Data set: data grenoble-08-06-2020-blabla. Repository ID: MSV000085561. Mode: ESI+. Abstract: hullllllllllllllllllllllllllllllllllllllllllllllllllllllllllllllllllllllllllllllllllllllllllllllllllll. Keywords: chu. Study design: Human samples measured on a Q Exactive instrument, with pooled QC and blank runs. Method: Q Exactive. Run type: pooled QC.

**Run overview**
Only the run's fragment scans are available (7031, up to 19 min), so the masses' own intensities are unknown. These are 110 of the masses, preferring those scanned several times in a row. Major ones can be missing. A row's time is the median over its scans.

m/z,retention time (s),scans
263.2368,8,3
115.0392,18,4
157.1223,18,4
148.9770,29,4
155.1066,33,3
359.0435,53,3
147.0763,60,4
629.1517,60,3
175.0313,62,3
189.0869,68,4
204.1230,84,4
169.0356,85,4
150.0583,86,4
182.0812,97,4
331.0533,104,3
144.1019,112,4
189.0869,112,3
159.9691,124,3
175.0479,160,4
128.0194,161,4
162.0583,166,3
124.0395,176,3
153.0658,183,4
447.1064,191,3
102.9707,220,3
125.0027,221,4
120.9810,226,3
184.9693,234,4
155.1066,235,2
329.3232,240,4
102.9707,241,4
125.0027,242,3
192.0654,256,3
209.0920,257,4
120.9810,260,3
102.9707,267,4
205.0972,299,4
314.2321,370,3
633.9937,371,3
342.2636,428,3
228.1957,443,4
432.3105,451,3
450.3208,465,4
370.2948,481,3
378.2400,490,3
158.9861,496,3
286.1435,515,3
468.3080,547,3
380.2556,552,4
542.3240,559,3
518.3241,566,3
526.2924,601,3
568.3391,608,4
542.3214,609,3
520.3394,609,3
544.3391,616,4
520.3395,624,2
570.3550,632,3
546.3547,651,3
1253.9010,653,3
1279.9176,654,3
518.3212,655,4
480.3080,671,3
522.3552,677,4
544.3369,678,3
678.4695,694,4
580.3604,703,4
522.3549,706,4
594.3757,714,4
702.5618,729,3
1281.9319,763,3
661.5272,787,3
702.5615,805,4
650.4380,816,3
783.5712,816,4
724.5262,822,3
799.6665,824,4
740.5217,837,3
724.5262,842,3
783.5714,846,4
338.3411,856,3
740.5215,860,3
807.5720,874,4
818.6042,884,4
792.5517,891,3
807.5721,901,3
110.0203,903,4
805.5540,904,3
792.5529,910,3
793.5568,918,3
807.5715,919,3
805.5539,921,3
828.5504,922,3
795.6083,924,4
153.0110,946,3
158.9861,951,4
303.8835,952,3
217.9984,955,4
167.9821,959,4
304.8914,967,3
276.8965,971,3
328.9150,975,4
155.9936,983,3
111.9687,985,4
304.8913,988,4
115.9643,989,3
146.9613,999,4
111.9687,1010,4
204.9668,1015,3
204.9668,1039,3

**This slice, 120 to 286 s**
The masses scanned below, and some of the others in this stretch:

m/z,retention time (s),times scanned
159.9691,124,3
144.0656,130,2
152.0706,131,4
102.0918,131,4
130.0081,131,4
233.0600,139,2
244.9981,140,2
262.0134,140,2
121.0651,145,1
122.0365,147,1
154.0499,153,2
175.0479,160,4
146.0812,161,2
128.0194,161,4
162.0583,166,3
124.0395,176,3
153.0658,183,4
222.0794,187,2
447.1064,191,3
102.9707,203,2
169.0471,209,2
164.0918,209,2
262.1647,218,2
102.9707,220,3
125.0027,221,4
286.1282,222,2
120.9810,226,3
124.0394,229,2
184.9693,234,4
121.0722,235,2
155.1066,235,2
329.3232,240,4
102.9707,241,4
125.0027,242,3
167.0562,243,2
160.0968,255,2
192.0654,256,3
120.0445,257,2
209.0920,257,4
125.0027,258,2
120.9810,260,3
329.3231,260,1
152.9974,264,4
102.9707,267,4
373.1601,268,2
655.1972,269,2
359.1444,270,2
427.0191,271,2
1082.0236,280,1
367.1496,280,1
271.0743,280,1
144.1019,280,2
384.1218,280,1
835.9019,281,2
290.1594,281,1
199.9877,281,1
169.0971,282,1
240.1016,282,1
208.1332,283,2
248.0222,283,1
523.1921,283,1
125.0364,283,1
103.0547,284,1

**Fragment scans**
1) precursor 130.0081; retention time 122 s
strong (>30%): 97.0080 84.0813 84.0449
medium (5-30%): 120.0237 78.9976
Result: Likely aluminium adduct ion: AlC3H5NO3+.

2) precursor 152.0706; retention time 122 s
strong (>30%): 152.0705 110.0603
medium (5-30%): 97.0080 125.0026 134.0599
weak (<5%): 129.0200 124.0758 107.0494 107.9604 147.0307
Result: [M+H]+ of C8H9NO2; best candidate, uncertain: Acetaminophen, CC(=O)Nc1ccc(O)cc1.
Possible structures for C8H9NO2 [M+H]+ (probability):
Acetaminophen, CC(=O)Nc1ccc(O)cc1: 0.68
not listed: 0.32
Peak formulas, by exact mass:
107.0494 C7H7O+ (loss of CH3NO)
110.0603 C6H8NO+ (loss of C2H2O)
124.0758 C7H10NO+ (loss of CO)
134.0599 C8H8NO+ (loss of H2O)
152.0705 C8H10NO2+ (precursor)

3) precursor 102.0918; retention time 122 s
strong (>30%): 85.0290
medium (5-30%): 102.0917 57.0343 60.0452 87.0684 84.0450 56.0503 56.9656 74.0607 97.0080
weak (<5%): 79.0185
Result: Tentative composition C5H12NO+. Some main peaks are unassigned, so the spectrum may be mixed.

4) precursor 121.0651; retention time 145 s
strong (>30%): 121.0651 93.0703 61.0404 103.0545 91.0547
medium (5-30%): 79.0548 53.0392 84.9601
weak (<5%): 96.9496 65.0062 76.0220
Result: Tentative composition C8H9O+. A better scan would help confirm this.
Peak formulas, by exact mass:
53.0392 C4H5+ (loss of C4H4O)
79.0548 C6H7+ (loss of C2H2O)
91.0547 C7H7+ (loss of CH2O)
93.0703 C7H9+ (loss of CO)
103.0545 C8H7+ (loss of H2O)
121.0651 C8H9O+ (precursor)

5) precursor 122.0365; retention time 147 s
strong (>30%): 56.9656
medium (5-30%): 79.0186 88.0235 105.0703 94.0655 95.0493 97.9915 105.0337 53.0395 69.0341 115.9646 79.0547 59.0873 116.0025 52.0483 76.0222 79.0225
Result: Fragments with one fitting formula: 79.0186 C5H3O+, 69.0341 C4H5O+. No confident formula. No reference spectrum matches.

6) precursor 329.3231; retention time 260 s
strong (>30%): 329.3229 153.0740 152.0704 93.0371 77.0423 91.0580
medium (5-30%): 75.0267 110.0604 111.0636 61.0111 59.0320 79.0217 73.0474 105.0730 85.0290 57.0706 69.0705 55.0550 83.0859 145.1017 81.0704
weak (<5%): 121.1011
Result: Fragments with one fitting formula: 121.1011 C9H13+, 110.0604 C6H8NO+, 85.0290 C4H5O2+, 83.0859 C6H11+, 81.0704 C6H9+, 69.0705 C5H9+. No confident formula. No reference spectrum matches.

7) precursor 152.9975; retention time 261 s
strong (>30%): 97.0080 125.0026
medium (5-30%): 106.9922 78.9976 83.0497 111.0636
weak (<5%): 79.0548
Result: Likely metal adduct ion.

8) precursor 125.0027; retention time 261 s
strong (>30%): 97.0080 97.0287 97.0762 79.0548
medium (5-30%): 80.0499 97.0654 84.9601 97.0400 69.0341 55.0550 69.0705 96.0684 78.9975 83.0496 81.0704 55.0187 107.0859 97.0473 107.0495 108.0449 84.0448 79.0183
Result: Losses from the precursor: CO to 97.0080, CH2O2 to 78.9975. No confident formula. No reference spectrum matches.

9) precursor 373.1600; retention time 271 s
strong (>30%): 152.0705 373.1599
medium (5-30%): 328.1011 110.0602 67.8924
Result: Fragments with one fitting formula: 110.0602 C6H8NO+. Tentative formulas, best first: C16H25N2O8+ 0.19. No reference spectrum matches.

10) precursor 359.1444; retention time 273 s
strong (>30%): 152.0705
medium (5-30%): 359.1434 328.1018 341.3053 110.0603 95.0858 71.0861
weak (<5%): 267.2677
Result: Tentative composition C15H23N2O8+.
Possible structures for C15H19NO8 [M+NH4]+ (probability):
COC(=O)C1OC(Oc2ccc(NC(C)=O)cc2)C(O)C(O)C1O (in silico): 0.08
COC1C(C(=O)O)OC(Oc2ccc(NC(C)=O)cc2)C(O)C1O (in silico): 0.03
not listed: 0.89
Peak formulas, by exact mass:
71.0861 C5H11+
95.0858 C7H11+
110.0603 C6H8NO+
152.0705 C8H10NO2+
359.1434 C15H23N2O8+ (precursor)

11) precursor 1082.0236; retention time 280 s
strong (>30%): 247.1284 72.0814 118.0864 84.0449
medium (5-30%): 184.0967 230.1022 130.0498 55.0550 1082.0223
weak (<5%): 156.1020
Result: Fragments with one fitting formula: 130.0498 C5H8NO3+, 118.0864 C5H12NO2+, 84.0449 C4H6NO+, 72.0814 C4H10N+. Commonly read as 84.0449 (glutamate or glutamine fragment), though other structures fit. No confident formula. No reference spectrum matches.

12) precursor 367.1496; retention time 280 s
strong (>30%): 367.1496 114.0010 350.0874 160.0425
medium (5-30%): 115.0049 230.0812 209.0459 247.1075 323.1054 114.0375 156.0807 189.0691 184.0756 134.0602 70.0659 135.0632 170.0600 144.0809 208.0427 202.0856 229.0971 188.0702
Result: Ion formula C17H23N2O7+; adduct and structure open. A better scan would help confirm this.

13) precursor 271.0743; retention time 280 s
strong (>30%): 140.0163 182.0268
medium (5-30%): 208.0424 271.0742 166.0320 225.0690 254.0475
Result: [M+H]+ of C11H14N2O4S, probably 3-(Cystein-S-yl)paracetamol, CC(=O)Nc1ccc(O)c(SCC(N)C(=O)O)c1.
Possible structures for C11H14N2O4S [M+H]+ (probability):
3-(Cystein-S-yl)paracetamol, CC(=O)Nc1ccc(O)c(SCC(N)C(=O)O)c1: 0.75
CC(=O)Nc1ccc(O)cc1SCC(N)C(=O)O: 0.04
not listed: 0.21
Peak formulas, by exact mass:
140.0163 C6H6NOS+
166.0320 C8H8NOS+
182.0268 C8H8NO2S+ (piece *Sc1cc(NC(C)=O)ccc1O)
208.0424 C10H10NO2S+ (loss of CH5NO2)
225.0690 C10H13N2O2S+ (loss of CH2O2)
271.0742 C11H15N2O4S+ (precursor)

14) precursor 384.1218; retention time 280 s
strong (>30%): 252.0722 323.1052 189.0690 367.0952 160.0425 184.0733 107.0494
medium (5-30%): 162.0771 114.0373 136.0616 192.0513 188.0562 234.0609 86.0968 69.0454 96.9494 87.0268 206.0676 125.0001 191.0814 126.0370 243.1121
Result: Fragments with one fitting formula: 107.0494 C7H7O+, 86.0968 C5H12N+, 69.0454 C3H5N2+. No confident formula. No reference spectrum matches.

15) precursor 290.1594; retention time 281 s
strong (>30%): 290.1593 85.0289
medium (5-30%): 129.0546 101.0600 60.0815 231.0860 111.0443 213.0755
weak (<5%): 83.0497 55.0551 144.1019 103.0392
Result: A weak lead: CAR 6:1;O2, C13H23NO6, [M+H]+.
Peak formulas, by exact mass:
55.0551 C4H7+
60.0815 C3H10N+
83.0497 C5H7O+
85.0289 C4H5O2+
101.0600 C5H9O2+
103.0392 C4H7O3+
111.0443 C6H7O2+
129.0546 C6H9O3+
144.1019 C7H14NO2+
213.0755 C10H13O5+
231.0860 C10H15O6+ (loss of C3H9N)
290.1593 C13H24NO6+ (precursor)

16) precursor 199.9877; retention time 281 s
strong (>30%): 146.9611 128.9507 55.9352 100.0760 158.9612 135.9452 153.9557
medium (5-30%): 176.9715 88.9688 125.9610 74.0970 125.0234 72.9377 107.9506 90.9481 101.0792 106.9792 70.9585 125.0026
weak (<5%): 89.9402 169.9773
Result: Likely inorganic or metal-containing ion.

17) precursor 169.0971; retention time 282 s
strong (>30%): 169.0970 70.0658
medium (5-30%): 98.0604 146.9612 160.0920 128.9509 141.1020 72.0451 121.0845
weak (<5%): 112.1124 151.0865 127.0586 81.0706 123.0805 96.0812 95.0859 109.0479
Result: [M+H]+ of C8H12N2O2, probably Cyclo(-Ala-Pro), CC1N=C(O)C2CCCN2C1=O.
Possible structures for C8H12N2O2 [M+H]+ (probability):
Cyclo(-Ala-Pro), CC1N=C(O)C2CCCN2C1=O: 0.72
not listed: 0.28
Peak formulas, by exact mass:
70.0658 C4H8N+ pyrrolinium (proline/pyrrolidine immonium)
72.0451 C3H6NO+ (loss of C5H7NO)
81.0706 C6H9+ (loss of C2H4N2O2)
95.0859 C7H11+ (loss of CH2N2O2)
96.0812 C6H10N+ (loss of C2H3NO2)
98.0604 C5H8NO+ (loss of C3H5NO)
141.1020 C7H13N2O+ (loss of CO)
151.0865 C8H11N2O+ (loss of H2O)
169.0970 C8H13N2O2+ (precursor)

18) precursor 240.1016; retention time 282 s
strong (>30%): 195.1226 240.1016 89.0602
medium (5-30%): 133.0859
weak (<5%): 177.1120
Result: Fragments with one fitting formula: 133.0859 C6H13O3+, 89.0602 C4H9O2+. Commonly read as 133.0859 (polyethylene glycol unit), 89.0602 (polyethylene glycol unit), though other structures fit. No confident formula. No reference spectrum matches.

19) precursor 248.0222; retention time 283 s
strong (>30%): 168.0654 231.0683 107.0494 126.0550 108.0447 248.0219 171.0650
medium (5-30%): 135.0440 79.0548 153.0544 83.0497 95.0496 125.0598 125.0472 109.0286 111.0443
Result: Ion C8H10NO6S+, likely [M+H]+ of C8H9NO6S; structure open.
Possible structures for C8H9NO6S [M+H]+ (probability):
(5-acetamido-2-hydroxyphenyl) hydrogen sulfate, CC(=O)Nc1ccc(O)c(OS(=O)(=O)O)c1: 0.27
CC(=O)Nc1ccc(OS(=O)(=O)O)c(O)c1 (in silico): 0.04
not listed: 0.69
Peak formulas, by exact mass:
79.0548 C6H7+
83.0497 C5H7O+
95.0496 C6H7O+
107.0494 C7H7O+
108.0447 C6H6NO+
109.0286 C6H5O2+
111.0443 C6H7O2+
125.0598 C7H9O2+
126.0550 C6H8NO2+
135.0440 C8H7O2+
153.0544 C8H9O3+ (loss of HNO3S)
168.0654 C8H10NO3+ (loss of SO3)
248.0219 C8H10NO6S+ (precursor)

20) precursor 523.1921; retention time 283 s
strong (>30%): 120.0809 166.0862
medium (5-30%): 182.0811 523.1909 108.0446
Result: Tentative formulas, best first: C24H31N2O11+ 0.75. Assuming C24H31N2O11+: assigned ions: 182.0811 C9H12NO3+, 166.0862 C9H12NO2+, 120.0809 C8H10N+, 108.0446 C6H6NO+. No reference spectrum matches.

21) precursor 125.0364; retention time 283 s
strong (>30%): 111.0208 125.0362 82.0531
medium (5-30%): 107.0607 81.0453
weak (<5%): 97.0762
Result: [M+H]+ of C3H9O3P; best candidate, uncertain: Dimethyl methylphosphonate, COP(C)(=O)OC.
Possible structures for C3H9O3P [M+H]+ (probability):
Dimethyl methylphosphonate, COP(C)(=O)OC: 0.61
not listed: 0.39
Peak formulas, by exact mass:
111.0208 C2H8O3P+ (loss of CH2)
125.0362 C3H10O3P+ (precursor)

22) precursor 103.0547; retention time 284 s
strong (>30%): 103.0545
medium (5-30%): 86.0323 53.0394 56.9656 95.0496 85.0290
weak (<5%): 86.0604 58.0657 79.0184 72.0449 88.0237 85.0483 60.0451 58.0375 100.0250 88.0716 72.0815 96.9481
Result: No confident formula. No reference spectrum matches.

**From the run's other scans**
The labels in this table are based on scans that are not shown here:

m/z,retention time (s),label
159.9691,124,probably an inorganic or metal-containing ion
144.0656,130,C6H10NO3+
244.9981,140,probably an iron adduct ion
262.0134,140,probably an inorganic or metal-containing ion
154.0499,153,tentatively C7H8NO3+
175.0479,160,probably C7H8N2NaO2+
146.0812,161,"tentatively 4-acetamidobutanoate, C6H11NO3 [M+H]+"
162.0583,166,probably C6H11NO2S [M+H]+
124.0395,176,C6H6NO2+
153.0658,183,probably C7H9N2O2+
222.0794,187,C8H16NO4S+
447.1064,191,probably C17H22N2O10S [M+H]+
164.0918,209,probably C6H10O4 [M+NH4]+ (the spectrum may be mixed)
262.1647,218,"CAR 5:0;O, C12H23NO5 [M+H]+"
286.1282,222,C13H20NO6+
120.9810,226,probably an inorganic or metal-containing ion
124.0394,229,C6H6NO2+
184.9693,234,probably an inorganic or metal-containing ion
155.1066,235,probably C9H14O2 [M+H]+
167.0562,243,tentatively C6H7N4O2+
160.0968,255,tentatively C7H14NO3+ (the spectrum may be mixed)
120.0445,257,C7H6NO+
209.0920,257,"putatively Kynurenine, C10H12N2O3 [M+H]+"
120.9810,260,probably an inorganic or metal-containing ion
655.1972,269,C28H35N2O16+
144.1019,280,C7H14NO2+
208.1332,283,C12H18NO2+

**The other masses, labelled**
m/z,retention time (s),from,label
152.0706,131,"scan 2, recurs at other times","tentatively Acetaminophen, C8H9NO2 [M+H]+ (perhaps background, or a peak's tail)"
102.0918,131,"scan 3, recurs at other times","tentatively C5H12NO+ (the spectrum may be mixed) (perhaps background, or a peak's tail)"
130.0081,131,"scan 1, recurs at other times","probably an aluminium adduct ion (perhaps background, or a peak's tail)"
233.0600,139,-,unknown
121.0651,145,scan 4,tentatively C8H9O+
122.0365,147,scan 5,unknown
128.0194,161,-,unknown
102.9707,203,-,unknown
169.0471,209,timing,probably [M+Na]+ of the molecule that gives 164.0918 (C6H10O4)
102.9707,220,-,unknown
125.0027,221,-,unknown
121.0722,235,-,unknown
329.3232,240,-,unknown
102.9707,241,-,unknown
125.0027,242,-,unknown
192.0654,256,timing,probably [M+H-NH3]+ of the molecule that gives 209.0920 (putatively Kynurenine)
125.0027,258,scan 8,unknown
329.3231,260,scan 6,unknown
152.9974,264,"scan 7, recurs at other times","probably a metal adduct ion (perhaps background, or a peak's tail)"
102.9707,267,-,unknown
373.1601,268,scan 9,unknown
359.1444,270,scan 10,tentatively C15H23N2O8+
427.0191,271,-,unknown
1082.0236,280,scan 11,unknown
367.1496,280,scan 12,probably C17H23N2O7+
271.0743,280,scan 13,"likely 3-(Cystein-S-yl)paracetamol, C11H14N2O4S [M+H]+"
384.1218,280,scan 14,unknown
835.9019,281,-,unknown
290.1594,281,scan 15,"tentatively CAR 6:1;O2, C13H23NO6 [M+H]+"
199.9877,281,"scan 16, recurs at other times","probably an inorganic or metal-containing ion (perhaps background, or a peak's tail)"
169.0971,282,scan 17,"likely Cyclo(-Ala-Pro), C8H12N2O2 [M+H]+"
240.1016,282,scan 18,unknown
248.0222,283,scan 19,probably C8H9NO6S [M+H]+
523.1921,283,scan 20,unknown
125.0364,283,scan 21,"tentatively Dimethyl methylphosphonate, C3H9O3P [M+H]+, usually a lab contaminant"
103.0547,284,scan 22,unknown

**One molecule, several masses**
- At 209 s, 2 masses probably come from one molecule, C6H10O4: 164.0918 [M+NH4]+ and 169.0471 [M+Na]+.
- At 257 s, 2 masses probably come from one molecule, putatively Kynurenine (C10H12N2O3): 209.0920 [M+H]+ and 192.0654 [M+H-NH3]+.